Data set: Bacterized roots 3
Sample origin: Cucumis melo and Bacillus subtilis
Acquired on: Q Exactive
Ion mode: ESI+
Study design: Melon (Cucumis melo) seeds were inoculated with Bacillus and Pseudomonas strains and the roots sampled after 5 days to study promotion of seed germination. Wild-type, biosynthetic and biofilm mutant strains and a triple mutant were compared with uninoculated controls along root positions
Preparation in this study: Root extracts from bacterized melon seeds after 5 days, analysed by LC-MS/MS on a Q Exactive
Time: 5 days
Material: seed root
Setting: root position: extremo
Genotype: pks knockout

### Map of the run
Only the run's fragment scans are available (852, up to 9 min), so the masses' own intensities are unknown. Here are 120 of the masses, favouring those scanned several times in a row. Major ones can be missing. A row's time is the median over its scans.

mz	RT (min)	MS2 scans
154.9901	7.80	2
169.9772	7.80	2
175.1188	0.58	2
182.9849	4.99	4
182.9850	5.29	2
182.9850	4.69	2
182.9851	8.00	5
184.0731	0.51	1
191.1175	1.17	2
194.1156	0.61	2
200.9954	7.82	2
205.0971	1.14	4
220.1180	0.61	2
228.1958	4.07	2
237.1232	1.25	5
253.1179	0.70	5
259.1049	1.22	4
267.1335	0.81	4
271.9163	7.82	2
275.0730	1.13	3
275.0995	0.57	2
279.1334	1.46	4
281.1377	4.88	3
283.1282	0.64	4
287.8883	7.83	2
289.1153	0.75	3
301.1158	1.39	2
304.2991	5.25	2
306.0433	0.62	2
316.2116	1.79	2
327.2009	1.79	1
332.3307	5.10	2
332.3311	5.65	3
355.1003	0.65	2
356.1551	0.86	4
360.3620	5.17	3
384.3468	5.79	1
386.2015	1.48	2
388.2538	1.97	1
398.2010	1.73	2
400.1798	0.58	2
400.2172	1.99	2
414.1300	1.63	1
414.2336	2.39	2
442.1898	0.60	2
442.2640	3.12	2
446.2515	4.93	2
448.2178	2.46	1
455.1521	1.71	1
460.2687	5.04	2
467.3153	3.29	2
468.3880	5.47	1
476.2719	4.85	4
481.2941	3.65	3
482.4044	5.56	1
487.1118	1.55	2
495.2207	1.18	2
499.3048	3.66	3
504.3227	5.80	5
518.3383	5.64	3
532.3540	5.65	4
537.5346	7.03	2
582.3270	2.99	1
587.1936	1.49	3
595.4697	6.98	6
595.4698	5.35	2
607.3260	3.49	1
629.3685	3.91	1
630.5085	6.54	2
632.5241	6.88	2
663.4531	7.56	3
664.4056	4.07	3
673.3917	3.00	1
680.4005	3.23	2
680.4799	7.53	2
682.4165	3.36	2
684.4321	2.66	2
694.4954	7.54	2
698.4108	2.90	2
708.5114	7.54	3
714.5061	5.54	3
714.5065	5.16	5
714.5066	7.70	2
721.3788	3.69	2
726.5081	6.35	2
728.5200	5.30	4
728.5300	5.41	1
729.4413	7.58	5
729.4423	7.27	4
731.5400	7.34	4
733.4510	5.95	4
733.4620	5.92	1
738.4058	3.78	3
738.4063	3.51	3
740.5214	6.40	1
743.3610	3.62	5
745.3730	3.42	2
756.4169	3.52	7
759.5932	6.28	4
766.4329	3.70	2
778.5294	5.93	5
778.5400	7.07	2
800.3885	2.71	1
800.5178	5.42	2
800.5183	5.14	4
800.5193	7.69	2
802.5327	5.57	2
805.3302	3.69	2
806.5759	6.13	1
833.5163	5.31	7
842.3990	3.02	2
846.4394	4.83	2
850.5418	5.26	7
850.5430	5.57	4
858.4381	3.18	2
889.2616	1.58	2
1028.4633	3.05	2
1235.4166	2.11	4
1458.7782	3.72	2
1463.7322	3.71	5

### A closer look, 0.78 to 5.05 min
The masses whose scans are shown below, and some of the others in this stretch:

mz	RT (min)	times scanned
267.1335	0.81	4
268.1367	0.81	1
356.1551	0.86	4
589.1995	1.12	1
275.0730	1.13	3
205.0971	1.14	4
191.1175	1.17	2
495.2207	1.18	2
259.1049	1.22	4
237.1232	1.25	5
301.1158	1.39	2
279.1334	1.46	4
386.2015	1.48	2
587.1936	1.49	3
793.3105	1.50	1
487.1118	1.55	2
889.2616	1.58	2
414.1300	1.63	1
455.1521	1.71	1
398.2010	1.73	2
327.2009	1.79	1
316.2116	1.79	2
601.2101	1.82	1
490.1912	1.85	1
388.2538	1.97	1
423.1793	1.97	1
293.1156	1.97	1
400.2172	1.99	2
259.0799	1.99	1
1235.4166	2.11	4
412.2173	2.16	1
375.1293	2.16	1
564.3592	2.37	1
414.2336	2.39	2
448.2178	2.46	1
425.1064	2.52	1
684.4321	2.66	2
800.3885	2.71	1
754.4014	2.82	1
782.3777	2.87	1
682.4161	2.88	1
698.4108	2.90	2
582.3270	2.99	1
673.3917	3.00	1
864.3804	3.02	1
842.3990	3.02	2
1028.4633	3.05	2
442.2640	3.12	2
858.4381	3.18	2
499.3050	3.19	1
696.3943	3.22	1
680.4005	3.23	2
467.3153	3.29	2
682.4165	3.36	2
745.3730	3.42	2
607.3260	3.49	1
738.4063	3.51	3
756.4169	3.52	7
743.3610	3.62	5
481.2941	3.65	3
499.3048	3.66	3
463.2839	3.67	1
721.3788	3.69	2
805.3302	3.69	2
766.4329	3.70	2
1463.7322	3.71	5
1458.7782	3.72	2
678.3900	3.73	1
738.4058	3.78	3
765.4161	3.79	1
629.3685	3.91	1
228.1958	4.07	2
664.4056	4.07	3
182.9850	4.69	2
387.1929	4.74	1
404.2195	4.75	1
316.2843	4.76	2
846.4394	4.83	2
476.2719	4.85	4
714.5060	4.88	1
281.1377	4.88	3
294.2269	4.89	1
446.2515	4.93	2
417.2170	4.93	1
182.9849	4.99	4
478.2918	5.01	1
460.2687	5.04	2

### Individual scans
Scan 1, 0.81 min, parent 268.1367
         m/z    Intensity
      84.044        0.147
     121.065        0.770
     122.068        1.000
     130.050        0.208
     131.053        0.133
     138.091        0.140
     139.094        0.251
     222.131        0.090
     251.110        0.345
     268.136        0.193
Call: [M+H]+ of C13H18N2O4; best candidate, uncertain: gamma-glutamyltyramine, NC(CCC(=O)NCCc1ccc(O)cc1)C(=O)O. Estimated probability 0.57. Likely class: Carboxylic acids and derivatives. What was isolated is the M+1 isotope of that ion.

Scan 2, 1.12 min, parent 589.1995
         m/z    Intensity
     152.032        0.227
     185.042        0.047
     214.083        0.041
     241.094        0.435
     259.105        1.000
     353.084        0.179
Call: Best ion formula, uncertain: C30H27F2N6O5+. Estimated probability 0.58.
Fragment ions: 152.032: C5H4N4O2+•; 214.083: C5H13FN3O5+; 259.105: C15H13F2N2+

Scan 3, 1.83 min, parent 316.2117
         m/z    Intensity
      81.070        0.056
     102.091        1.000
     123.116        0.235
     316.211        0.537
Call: Likely formula C16H29NO5 ([M+H]+, ion C16H30NO5+). Estimated probability 0.91.
Fragment ions: 81.070: C6H9+; 102.091: C5H12NO+; 123.116: C9H15+; 316.211: C16H30NO5+ (precursor)
Ranked candidates for C16H29NO5 [M+H]+: COC(=O)CCC(=O)OCCN1C(C)(C)CC(O)CC1(C)C (0.11); CC1(C)CC(OC(=O)CCCC(=O)O)CC(C)(C)N1CCO (in silico) (0.03); COC(=O)CCC(=O)OC1CC(C)(C)N(CCO)C(C)(C)C1 (in silico) (0.03); other (0.83)

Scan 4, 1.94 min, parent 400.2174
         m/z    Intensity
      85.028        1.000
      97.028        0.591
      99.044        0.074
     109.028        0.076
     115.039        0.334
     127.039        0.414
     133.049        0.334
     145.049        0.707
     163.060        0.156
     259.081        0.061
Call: Likely formula C16H30O10 ([M+NH4]+, ion C16H34NO10+). Estimated probability 1.00.
Fragment ions: 85.028: C4H5O2+; 97.028: C5H5O2+; 99.044: C5H7O2+; 109.028: C6H5O2+; 115.039: C5H7O3+; 127.039: C6H7O3+; 133.049: C5H9O4+; 145.049: C6H9O4+; 163.060: C6H11O5+
Ranked candidates for C16H30O10 [M+NH4]+: CC(C)CCOC1OC(COC2OCC(O)C(O)C2O)C(O)C(O)C1O (0.13); CCCCCOC1OC(COC2OCC(O)C(O)C2O)C(O)C(O)C1O (in silico) (0.07); other (0.80)

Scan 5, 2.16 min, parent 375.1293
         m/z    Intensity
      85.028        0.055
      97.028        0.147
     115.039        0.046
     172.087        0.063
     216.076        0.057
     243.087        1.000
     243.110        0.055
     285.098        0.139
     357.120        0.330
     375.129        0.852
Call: Likely formula C17H18N4O6 ([M+H]+, ion C17H19N4O6+). Estimated probability 0.96.
Fragment ions: 85.028: C4H5O2+; 97.028: C5H5O2+; 115.039: C5H7O3+; 172.087: C10H10N3+; 216.076: C11H10N3O2+; 243.087: C12H11N4O2+; 285.098: C14H13N4O3+ loss of C3H6O3; 357.120: C17H17N4O5+ loss of H2O; 375.129: C17H19N4O6+ (precursor)

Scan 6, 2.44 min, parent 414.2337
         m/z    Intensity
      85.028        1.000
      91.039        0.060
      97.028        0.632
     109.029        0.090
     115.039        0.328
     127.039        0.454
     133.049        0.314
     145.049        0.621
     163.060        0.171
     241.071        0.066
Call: Likely formula C17H32O10 ([M+NH4]+, ion C17H36NO10+). Estimated probability 1.00.
Fragment ions: 85.028: C4H5O2+; 91.039: C3H7O3+; 97.028: C5H5O2+; 109.029: C6H5O2+; 115.039: C5H7O3+; 127.039: C6H7O3+; 133.049: C5H9O4+; 145.049: C6H9O4+; 163.060: C6H11O5+
Ranked candidates for C17H32O10 [M+NH4]+: hexyl 6-O-pentopyranosylhexopyranoside, CCCCCCOC1OC(COC2OCC(O)C(O)C2O)C(O)C(O)C1O (0.42); 1-Hexanol arabinosylglucoside, CCCCCCOC1OC(COC2OC(CO)C(O)C2O)C(O)C(O)C1O (0.09); other (0.49)

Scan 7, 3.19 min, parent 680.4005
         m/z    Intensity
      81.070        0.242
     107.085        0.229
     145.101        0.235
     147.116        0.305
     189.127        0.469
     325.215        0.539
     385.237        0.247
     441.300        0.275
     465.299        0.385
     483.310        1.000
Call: Likely formula C36H54O11 ([M+NH4]+, ion C36H58NO11+). Estimated probability 0.94.
Fragment ions: 81.070: C6H9+; 107.085: C8H11+; 145.101: C11H13+; 147.116: C11H15+; 189.127: C13H17O+; 325.215: C22H29O2+; 385.237: C24H33O4+; 441.300: C28H41O4+; 483.310: C30H43O5+

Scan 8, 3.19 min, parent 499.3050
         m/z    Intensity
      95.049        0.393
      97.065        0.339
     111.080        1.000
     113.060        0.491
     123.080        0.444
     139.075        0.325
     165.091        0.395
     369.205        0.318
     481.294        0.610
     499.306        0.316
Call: Composition C30H43O6+; not identified further. Estimated probability 1.00.
Fragment ions: 95.049: C6H7O+; 97.065: C6H9O+; 111.080: C7H11O+; 113.060: C6H9O2+; 123.080: C8H11O+; 139.075: C8H11O2+; 165.091: C10H13O2+; 369.205: C23H29O4+; 481.294: C30H41O5+ loss of H2O; 499.306: C30H43O6+ (precursor)

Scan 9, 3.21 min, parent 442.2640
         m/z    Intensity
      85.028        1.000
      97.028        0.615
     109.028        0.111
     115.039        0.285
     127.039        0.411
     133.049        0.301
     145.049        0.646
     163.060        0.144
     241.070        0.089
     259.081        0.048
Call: [M+NH4]+ of 2-octoxy-6-[[(2S,3R,4S,5R)-3,4,5-trihydroxyoxan-2-yl]oxymethyl]oxane-3,4,5-triol (C19H36O10); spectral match. CCCCCCCCOC1OC(COC2OCC(O)C(O)C2O)C(O)C(O)C1O Regioisomers cannot be ruled out by MS2.
Fragment ions: 85.028: C4H5O2+; 97.028: C5H5O2+; 109.028: C6H5O2+; 115.039: C5H7O3+; 127.039: C6H7O3+; 133.049: C5H9O4+; 145.049: C6H9O4+; 163.060: C6H11O5+; 241.070: C11H13O6+

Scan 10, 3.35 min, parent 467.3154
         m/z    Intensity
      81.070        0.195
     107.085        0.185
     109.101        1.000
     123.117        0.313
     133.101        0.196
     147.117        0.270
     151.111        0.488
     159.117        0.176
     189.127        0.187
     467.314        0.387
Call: Composition C30H43O4+; not identified further. Estimated probability 0.97.
Fragment ions: 81.070: C6H9+; 107.085: C8H11+; 109.101: C8H13+; 123.117: C9H15+; 133.101: C10H13+; 147.117: C11H15+; 151.111: C10H15O+; 159.117: C12H15+; 189.127: C13H17O+; 467.314: C30H43O4+ (precursor)

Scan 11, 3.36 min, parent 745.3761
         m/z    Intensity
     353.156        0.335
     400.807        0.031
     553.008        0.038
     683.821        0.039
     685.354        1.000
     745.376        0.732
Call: Composition C38H58NaO13+; not identified further. Estimated probability 0.95.
Fragment ions: 353.156: C16H26NaO7+; 685.354: C36H54NaO11+ loss of C2H4O2; 745.376: C38H58NaO13+ (precursor)
Ranked candidates for C38H58O13 [M+Na]+: Arvenin II, CC(=O)OC(C)(C)CCC(=O)C(C)(O)C1C(O)CC2(C)C3CC=C4C(CC(OC5OC(CO)C(O)C(O)C5O)C(=O)C4(C)C)C3(C)C(=O)CC12C (0.13); CC(=O)OC(C)(C)C=CC(=O)C(C)(O)C1C(O)CC2(C)C3CC=C4C(CC(OC5OC(CO)C(O)C(O)C5O)C(O)C4(C)C)C3(C)C(=O)CC12C (0.11); CC(=O)OC1CC2(C)C3CC=C4C(CC(OC5OC(CO)C(O)C(O)C5O)C(O)C4(C)C)C3(C)C(=O)CC2(C)C1C(C)(O)C(=O)C=CC(C)(C)O (in silico) (0.04); other (0.72)

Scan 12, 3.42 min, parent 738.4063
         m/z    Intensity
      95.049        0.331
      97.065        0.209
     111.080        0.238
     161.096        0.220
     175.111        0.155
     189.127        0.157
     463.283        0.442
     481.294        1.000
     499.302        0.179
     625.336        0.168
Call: Formula C38H56O13, ion [M+NH4]+. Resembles Cucurbitacin B 2-O-beta-D-glucoside (CC(=O)OC(C)(C)C=CC(=O)C(C)(O)C1C(O)CC2(C)C3CC=C4C(CC(OC5OC(CO)C(O)C(O)C5O)C(=O)C4(C)C)C3(C)C(=O)CC12C) but not peak for peak; possibly an isomer.
Fragment ions: 95.049: C6H7O+; 97.065: C6H9O+; 111.080: C7H11O+; 161.096: C11H13O+; 175.111: C12H15O+; 189.127: C13H17O+; 481.294: C30H41O5+

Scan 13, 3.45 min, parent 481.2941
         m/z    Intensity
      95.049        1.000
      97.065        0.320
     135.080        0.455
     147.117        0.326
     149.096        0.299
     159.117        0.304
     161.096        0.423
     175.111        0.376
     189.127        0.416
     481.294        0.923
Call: Composition C30H41O5+; not identified further. Estimated probability 1.00.
Fragment ions: 95.049: C6H7O+; 97.065: C6H9O+; 135.080: C9H11O+; 147.117: C11H15+; 149.096: C10H13O+; 159.117: C12H15+; 161.096: C11H13O+; 175.111: C12H15O+; 189.127: C13H17O+; 481.294: C30H41O5+ (precursor)

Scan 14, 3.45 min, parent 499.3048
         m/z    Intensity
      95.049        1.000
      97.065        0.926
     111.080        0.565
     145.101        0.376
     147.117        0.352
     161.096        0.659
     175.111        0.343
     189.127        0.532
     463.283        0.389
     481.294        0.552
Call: Composition C30H43O6+; not identified further. Estimated probability 1.00. Likely class: Steroids and steroid derivatives.
Fragment ions: 95.049: C6H7O+; 97.065: C6H9O+; 111.080: C7H11O+; 145.101: C11H13+; 147.117: C11H15+; 161.096: C11H13O+; 175.111: C12H15O+; 189.127: C13H17O+; 463.283: C30H39O4+ loss of 2 H2O; 481.294: C30H41O5+ loss of H2O

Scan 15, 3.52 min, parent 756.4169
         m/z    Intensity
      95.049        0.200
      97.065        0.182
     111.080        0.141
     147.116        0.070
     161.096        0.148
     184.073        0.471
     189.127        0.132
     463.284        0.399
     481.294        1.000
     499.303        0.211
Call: The ion is best explained as C38H62NO14+.
Fragment ions: 95.049: C6H7O+; 97.065: C6H9O+; 111.080: C7H11O+; 147.116: C11H15+; 161.096: C11H13O+; 189.127: C13H17O+; 499.303: C30H43O6+

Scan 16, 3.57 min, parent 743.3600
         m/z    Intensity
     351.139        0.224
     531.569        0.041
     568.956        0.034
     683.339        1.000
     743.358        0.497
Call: Likely formula C38H56O13 ([M+Na]+, ion C38H56NaO13+). Estimated probability 0.91.
Fragment ions: 351.139: C25H19O2+; 683.339: C36H52NaO11+ loss of C2H4O2; 743.358: C38H56NaO13+ (precursor)

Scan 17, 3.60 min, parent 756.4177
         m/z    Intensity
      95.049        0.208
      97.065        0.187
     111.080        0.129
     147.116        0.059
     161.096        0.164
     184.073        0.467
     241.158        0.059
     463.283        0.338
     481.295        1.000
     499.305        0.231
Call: Formula only (level 4): ion C38H62NO14+; adduct uncertain.
Fragment ions: 95.049: C6H7O+; 97.065: C6H9O+; 111.080: C7H11O+; 147.116: C11H15+; 161.096: C11H13O+; 241.158: C17H21O+; 499.305: C30H43O6+

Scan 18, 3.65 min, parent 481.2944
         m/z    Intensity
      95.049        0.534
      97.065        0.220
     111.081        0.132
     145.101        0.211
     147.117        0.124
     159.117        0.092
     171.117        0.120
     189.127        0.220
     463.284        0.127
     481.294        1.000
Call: Composition C30H41O5+; not identified further. Estimated probability 1.00.
Fragment ions: 95.049: C6H7O+; 97.065: C6H9O+; 111.081: C7H11O+; 145.101: C11H13+; 147.117: C11H15+; 159.117: C12H15+; 171.117: C13H15+; 189.127: C13H17O+; 463.284: C30H39O4+ loss of H2O; 481.294: C30H41O5+ (precursor)

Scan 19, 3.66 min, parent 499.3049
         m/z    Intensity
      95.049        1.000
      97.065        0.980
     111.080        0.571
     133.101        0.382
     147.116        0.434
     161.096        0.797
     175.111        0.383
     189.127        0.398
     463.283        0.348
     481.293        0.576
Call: Composition C30H43O6+; not identified further. Estimated probability 1.00.
Fragment ions: 95.049: C6H7O+; 97.065: C6H9O+; 111.080: C7H11O+; 133.101: C10H13+; 147.116: C11H15+; 161.096: C11H13O+; 175.111: C12H15O+; 189.127: C13H17O+; 463.283: C30H39O4+ loss of 2 H2O; 481.293: C30H41O5+ loss of H2O

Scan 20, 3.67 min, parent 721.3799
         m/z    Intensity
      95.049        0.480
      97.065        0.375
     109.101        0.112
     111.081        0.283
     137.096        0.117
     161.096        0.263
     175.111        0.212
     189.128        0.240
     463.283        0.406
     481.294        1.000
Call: Elutes with scan 16, and together they fit one molecule, C38H56O13, as [M+Na]+ there and [M+H]+ here. Formula C38H56O13, ion [M+H]+. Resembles Cucurbitacin B 2-O-beta-D-glucoside (CC(=O)OC(C)(C)C=CC(=O)C(C)(O)C1C(O)CC2(C)C3CC=C4C(CC(OC5OC(CO)C(O)C(O)C5O)C(=O)C4(C)C)C3(C)C(=O)CC12C) but not peak for peak; possibly an isomer.
Fragment ions: 95.049: C6H7O+; 97.065: C6H9O+; 109.101: C8H13+; 111.081: C7H11O+; 137.096: C9H13O+; 161.096: C11H13O+; 175.111: C12H15O+; 189.128: C13H17O+; 463.283: C30H39O4+; 481.294: C30H41O5+

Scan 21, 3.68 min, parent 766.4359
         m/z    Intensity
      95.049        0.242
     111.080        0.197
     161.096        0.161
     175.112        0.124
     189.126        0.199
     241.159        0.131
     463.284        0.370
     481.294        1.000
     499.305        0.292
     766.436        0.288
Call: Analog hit: Cucurbitacin B 2-O-beta-D-glucoside | CC(=O)OC(C)(C)C=CC(=O)C(C)(O)C1C(O)CC2(C)C3CC=C4C(CC(OC5OC(CO)C(O)C(O)C5O)C(=O)C4(C)C)C3(C)C(=O)CC12C | [M+NH4]+ | delta +28.0313 | +C2H4. Likely C40H60O13, observed as [M+NH4]+. The formula is firmer than the structure.
Fragment ions: 95.049: C6H7O+; 111.080: C7H11O+; 161.096: C11H13O+; 175.112: C12H15O+; 189.126: C13H17O+; 241.159: C17H21O+; 481.294: C30H41O5+; 499.305: C30H43O6+; 766.436: C40H64NO13+ (precursor)

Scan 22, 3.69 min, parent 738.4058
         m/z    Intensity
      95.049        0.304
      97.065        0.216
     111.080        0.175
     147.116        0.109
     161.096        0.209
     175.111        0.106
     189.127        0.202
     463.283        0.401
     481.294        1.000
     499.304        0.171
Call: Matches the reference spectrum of Cucurbitacin B 2-O-beta-D-glucoside. Formula C38H56O13, ion [M+NH4]+, structure CC(=O)OC(C)(C)C=CC(=O)C(C)(O)C1C(O)CC2(C)C3CC=C4C(CC(OC5OC(CO)C(O)C(O)C5O)C(=O)C4(C)C)C3(C)C(=O)CC12C. Stereochemistry is not determined.
Fragment ions: 95.049: C6H7O+; 97.065: C6H9O+; 111.080: C7H11O+; 147.116: C11H15+; 161.096: C11H13O+; 175.111: C12H15O+; 189.127: C13H17O+; 481.294: C30H41O5+

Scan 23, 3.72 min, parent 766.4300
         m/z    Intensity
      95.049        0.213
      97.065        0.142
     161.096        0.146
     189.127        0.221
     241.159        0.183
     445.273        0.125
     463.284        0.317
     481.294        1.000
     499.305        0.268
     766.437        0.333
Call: Fragments with one fitting formula: 97.065 C6H9O+.

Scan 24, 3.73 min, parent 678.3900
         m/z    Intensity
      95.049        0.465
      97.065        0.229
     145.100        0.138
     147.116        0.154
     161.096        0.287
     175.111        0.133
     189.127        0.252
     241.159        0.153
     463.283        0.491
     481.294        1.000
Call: Fragments with one fitting formula: 147.116 C11H15+, 145.100 C11H13+.

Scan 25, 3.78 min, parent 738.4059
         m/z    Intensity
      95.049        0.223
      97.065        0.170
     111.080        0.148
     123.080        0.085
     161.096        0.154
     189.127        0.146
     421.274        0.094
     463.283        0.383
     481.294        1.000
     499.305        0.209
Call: Level 3: C38H56O13 | [M+NH4]+ | Cucurbitacin B 2-O-beta-D-glucoside or isomer | CC(=O)OC(C)(C)C=CC(=O)C(C)(O)C1C(O)CC2(C)C3CC=C4C(CC(OC5OC(CO)C(O)C(O)C5O)C(=O)C4(C)C)C3(C)C(=O)CC12C.
Fragment ions: 95.049: C6H7O+; 97.065: C6H9O+; 111.080: C7H11O+; 123.080: C8H11O+; 161.096: C11H13O+; 189.127: C13H17O+; 421.274: C28H37O3+; 481.294: C30H41O5+

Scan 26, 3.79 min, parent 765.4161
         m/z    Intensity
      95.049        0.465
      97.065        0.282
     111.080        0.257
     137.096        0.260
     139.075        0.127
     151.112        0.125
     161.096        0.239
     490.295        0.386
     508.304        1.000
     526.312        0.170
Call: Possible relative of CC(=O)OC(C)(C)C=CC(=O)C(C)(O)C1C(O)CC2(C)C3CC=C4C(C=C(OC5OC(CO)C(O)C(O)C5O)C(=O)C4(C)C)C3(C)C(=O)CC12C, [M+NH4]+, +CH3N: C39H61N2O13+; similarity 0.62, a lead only. Fragments with one fitting formula: 151.112 C10H15O+, 137.096 C9H13O+, 95.049 C6H7O+.

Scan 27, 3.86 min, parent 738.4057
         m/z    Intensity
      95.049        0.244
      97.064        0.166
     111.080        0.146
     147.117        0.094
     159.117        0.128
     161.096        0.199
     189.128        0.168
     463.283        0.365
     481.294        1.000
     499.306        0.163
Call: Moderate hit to Cucurbitacin B 2-O-beta-D-glucoside, CC(=O)OC(C)(C)C=CC(=O)C(C)(O)C1C(O)CC2(C)C3CC=C4C(CC(OC5OC(CO)C(O)C(O)C5O)C(=O)C4(C)C)C3(C)C(=O)CC12C; C38H56O13 as [M+NH4]+. The formula is firmer than the structure.
Fragment ions: 95.049: C6H7O+; 97.064: C6H9O+; 111.080: C7H11O+; 147.117: C11H15+; 159.117: C12H15+; 161.096: C11H13O+; 189.128: C13H17O+; 481.294: C30H41O5+

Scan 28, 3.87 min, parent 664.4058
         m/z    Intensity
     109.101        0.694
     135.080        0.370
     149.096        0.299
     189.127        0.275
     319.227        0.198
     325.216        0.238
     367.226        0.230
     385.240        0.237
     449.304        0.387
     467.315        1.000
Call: Likely formula C36H54O10 ([M+NH4]+, ion C36H58NO10+). Estimated probability 0.91.
Fragment ions: 109.101: C8H13+; 135.080: C9H11O+; 149.096: C10H13O+; 189.127: C13H17O+; 319.227: C20H31O3+; 325.216: C22H29O2+; 367.226: C24H31O3+; 467.315: C30H43O4+
Ranked candidates for C36H54O10 [M+NH4]+: CC(C)=CC1CC(C)(O)C2C(CC3(C)C4CC=C5C(CC(OC6OC(CO)C(O)C(O)C6O)C(=O)C5(C)C)C4(C)C(=O)CC23C)O1 (in silico) (0.12); other (0.88)

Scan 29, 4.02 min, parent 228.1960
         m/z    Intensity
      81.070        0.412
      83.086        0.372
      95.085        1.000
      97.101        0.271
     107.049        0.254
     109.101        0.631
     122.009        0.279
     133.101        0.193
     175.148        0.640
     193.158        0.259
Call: Composition C13H26NO2+; not identified further. Estimated probability 1.00. Likely class: Fatty Acyls.
Fragment ions: 81.070: C6H9+; 83.086: C6H11+; 95.085: C7H11+; 97.101: C7H13+; 107.049: C7H7O+; 109.101: C8H13+; 133.101: C10H13+; 175.148: C13H19+ loss of 2 H2O + NH3; 193.158: C13H21O+ loss of H2O + NH3

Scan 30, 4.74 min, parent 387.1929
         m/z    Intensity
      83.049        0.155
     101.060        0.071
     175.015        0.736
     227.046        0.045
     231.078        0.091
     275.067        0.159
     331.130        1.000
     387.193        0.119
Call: Best ion formula, uncertain: C21H27N2O5+. Estimated probability 0.75.
Fragment ions: 83.049: C5H7O+; 101.060: C5H9O2+; 275.067: C13H11N2O5+; 331.130: C17H19N2O5+ loss of C4H8; 387.193: C21H27N2O5+ (precursor)

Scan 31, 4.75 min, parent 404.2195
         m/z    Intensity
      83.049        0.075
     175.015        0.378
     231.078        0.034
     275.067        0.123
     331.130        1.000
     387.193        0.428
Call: Likely metal adduct ion. Estimated probability 0.57.

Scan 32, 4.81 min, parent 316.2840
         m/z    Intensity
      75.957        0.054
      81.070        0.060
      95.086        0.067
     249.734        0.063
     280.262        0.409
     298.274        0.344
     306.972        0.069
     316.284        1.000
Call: Composition C18H38NO3+; not identified further. Estimated probability 0.99.
Fragment ions: 81.070: C6H9+; 95.086: C7H11+; 280.262: C18H34NO+ loss of 2 H2O; 298.274: C18H36NO2+ loss of H2O; 316.284: C18H38NO3+ (precursor)

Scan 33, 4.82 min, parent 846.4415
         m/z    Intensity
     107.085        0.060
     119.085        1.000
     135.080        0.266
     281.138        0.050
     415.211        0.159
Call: Fragments with one fitting formula: 119.085 C9H11+, 107.085 C8H11+.

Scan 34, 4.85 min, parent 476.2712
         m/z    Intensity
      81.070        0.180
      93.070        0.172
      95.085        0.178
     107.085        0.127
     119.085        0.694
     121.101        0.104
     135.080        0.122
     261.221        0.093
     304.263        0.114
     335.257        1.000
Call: Fragments with one fitting formula: 121.101 C9H13+, 119.085 C9H11+, 107.085 C8H11+, 95.085 C7H11+, 93.070 C7H9+, 81.070 C6H9+.

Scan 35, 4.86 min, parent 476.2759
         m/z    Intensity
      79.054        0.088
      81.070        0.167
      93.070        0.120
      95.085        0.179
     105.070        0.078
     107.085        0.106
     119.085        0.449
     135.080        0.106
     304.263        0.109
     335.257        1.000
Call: [M+H]+ of LPE 18:3, C23H42NO7P (rule-based lipid annotation).
Fragment ions: 79.054: C6H7+; 81.070: C6H9+; 93.070: C7H9+; 95.085: C7H11+; 105.070: C8H9+; 107.085: C8H11+; 119.085: C9H11+; 135.080: C9H11O+; 304.263: C20H34NO+; 335.257: C21H35O3+

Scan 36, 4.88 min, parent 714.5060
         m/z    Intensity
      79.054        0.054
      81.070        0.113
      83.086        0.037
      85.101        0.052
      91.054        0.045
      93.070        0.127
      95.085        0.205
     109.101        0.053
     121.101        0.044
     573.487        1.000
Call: [M+H]+ of PE 34:3, C39H72NO8P (rule-based lipid annotation).
Fragment ions: 79.054: C6H7+; 81.070: C6H9+; 85.101: C6H13+; 91.054: C7H7+; 93.070: C7H9+; 95.085: C7H11+; 109.101: C8H13+; 121.101: C9H13+; 573.487: C37H65O4+

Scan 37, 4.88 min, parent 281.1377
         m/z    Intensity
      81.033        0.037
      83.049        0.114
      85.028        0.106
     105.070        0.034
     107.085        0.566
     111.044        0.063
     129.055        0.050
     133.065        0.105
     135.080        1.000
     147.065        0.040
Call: Composition C15H21O5+; not identified further. Estimated probability 0.99.
Fragment ions: 83.049: C5H7O+; 85.028: C4H5O2+; 107.085: C8H11+; 111.044: C6H7O2+; 129.055: C6H9O3+; 133.065: C9H9O+; 135.080: C9H11O+; 147.065: C6H11O4+
Ranked candidates for C15H22O6 [M+H-H2O]+: Cc1ccc(C2OC(CO)C(O)C(C(O)CO)O2)cc1C (0.09); Cc1ccc(C2OCC(O)C(C(O)C(O)CO)O2)c(C)c1 (0.05); other (0.86)

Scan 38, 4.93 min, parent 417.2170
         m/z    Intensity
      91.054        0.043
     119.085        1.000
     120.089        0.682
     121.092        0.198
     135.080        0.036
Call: Tentative formulas, best first: C26H29N2O3+ 0.78. Top candidate: [M+H]+ of C26H28N2O3. If C26H29N2O3+: assigned ions: 119.085 C9H11+, 91.054 C7H7+.

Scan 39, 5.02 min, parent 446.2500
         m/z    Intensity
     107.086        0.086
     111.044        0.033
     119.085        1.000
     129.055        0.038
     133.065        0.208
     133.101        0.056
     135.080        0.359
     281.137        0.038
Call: Likely formula C25H32O6 ([M+NH4]+, ion C25H36NO6+). Estimated probability 0.90.
Fragment ions: 107.086: C8H11+; 119.085: C9H11+; 133.065: C9H9O+; 133.101: C10H13+; 135.080: C9H11O+
Ranked candidates for C25H32O6 [M+NH4]+: Cc1ccc(C2OC(C(O)CO)C3OC(c4ccc(C)c(C)c4)OC(C)C3O2)cc1C (0.13); Cc1ccc(C2OC3COC(c4ccc(C(C)C)cc4)OC3C(C(O)CO)O2)cc1C (0.09); Cc1ccc(C2OCC3OC(c4ccc(C(C)C)cc4)OC(C(O)CO)C3O2)cc1C (0.05); other (0.73)

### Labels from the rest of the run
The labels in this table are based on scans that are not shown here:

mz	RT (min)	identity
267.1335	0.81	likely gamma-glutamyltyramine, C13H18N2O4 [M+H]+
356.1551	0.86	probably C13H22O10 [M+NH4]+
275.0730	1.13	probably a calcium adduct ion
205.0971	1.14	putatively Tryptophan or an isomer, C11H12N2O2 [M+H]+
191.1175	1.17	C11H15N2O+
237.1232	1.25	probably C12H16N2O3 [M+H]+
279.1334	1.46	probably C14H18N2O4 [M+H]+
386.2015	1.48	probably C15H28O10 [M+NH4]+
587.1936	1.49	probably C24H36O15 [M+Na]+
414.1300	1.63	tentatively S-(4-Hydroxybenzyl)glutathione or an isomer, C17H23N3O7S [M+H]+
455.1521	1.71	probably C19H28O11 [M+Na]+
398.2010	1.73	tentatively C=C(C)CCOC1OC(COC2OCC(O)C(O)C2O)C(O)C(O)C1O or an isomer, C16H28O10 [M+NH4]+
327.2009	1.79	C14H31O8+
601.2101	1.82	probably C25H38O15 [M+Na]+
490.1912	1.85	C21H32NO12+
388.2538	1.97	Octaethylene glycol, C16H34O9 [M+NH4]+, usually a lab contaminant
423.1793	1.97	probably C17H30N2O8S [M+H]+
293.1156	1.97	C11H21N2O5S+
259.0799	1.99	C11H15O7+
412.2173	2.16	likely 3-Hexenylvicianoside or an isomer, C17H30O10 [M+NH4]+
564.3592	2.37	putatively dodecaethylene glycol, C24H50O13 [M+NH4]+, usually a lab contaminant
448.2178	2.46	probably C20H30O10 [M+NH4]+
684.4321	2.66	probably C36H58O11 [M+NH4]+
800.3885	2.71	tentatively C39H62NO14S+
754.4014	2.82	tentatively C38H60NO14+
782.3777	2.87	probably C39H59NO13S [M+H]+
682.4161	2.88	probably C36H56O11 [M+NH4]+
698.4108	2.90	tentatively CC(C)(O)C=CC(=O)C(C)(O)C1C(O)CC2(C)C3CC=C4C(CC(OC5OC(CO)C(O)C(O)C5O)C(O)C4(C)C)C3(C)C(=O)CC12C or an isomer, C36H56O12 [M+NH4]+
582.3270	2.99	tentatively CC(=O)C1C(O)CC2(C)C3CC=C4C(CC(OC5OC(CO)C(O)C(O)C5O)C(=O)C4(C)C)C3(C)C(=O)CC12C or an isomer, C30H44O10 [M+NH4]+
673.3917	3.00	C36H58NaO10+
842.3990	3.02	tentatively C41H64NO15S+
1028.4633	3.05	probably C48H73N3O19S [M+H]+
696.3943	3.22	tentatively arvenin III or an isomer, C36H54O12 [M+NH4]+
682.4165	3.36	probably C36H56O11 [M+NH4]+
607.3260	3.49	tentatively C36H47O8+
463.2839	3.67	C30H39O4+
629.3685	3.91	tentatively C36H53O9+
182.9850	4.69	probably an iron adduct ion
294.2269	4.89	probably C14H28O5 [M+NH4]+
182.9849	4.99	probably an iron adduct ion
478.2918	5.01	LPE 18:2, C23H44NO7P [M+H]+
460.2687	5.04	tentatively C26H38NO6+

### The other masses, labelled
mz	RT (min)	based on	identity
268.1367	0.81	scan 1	perhaps an isotope peak of C13H19N2O4+
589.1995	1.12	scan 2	tentatively C30H27F2N6O5+
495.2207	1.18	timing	probably [2M+Na]+ of the molecule that gives 237.1232 (C12H16N2O3)
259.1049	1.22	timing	probably [M+Na]+ of the molecule that gives 237.1232 (C12H16N2O3)
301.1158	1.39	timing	probably [M+Na]+ of the molecule that gives 279.1334 (C14H18N2O4)
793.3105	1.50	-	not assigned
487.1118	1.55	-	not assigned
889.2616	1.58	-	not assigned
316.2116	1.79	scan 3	probably C16H29NO5 [M+H]+
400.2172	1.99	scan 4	probably C16H30O10 [M+NH4]+
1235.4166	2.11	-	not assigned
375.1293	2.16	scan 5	probably C17H18N4O6 [M+H]+
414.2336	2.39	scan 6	probably C17H32O10 [M+NH4]+
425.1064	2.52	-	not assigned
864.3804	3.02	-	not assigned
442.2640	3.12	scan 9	putatively 2-octoxy-6-[[(2S,3R,4S,5R)-3,4,5-trihydroxyoxan-2-yl]oxymethyl]oxane-3,4,5-triol or an isomer, C19H36O10 [M+NH4]+
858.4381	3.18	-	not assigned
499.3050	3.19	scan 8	C30H43O6+
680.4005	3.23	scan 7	probably C36H54O11 [M+NH4]+
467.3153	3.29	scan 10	C30H43O4+
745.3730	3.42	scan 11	C38H58NaO13+
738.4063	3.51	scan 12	tentatively Cucurbitacin B 2-O-beta-D-glucoside or an isomer, C38H56O13 [M+NH4]+
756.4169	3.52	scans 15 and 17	C38H62NO14+
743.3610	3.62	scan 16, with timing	probably [M+Na]+ of the molecule that gives 721.3788 (tentatively Cucurbitacin B 2-O-beta-D-glucoside or an isomer)
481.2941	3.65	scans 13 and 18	C30H41O5+
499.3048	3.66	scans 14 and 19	C30H43O6+
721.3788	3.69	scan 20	tentatively Cucurbitacin B 2-O-beta-D-glucoside or an isomer, C38H56O13 [M+H]+
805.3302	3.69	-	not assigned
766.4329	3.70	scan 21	probably C40H60O13 [M+NH4]+
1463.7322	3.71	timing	probably [2M+Na]+ of the molecule that gives 738.4058 (putatively Cucurbitacin B 2-O-beta-D-glucoside or an isomer)
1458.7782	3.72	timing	probably [2M+NH4]+ of the molecule that gives 738.4058 (putatively Cucurbitacin B 2-O-beta-D-glucoside or an isomer)
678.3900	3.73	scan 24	not assigned
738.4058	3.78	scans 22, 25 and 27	putatively Cucurbitacin B 2-O-beta-D-glucoside or an isomer, C38H56O13 [M+NH4]+
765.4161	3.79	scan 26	not assigned
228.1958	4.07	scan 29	C13H26NO2+
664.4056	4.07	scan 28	probably C36H54O10 [M+NH4]+
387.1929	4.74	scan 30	tentatively C21H27N2O5+
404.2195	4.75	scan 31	probably a metal adduct ion
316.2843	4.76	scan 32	C18H38NO3+
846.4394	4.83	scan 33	not assigned
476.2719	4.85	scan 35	LPE 18:3, C23H42NO7P [M+H]+
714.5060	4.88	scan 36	PE 34:3, C39H72NO8P [M+H]+
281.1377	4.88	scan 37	C15H21O5+
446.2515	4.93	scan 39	probably C25H32O6 [M+NH4]+
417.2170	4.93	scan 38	not assigned

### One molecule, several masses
- At 1.25 min, 3 masses probably come from one molecule, C12H16N2O3: 237.1232 [M+H]+, 259.1049 [M+Na]+ and 495.2207 [2M+Na]+.
- At 1.46 min, 2 masses probably come from one molecule, C14H18N2O4: 279.1334 [M+H]+ and 301.1158 [M+Na]+.
- At 3.69 min, 2 masses probably come from one molecule, tentatively Cucurbitacin B 2-O-beta-D-glucoside or an isomer (C38H56O13): 721.3788 [M+H]+ and 743.3610 [M+Na]+.
- At 3.78 min, 3 masses probably come from one molecule, putatively Cucurbitacin B 2-O-beta-D-glucoside or an isomer (C38H56O13): 738.4058 [M+NH4]+, 1463.7322 [2M+Na]+ and 1458.7782 [2M+NH4]+.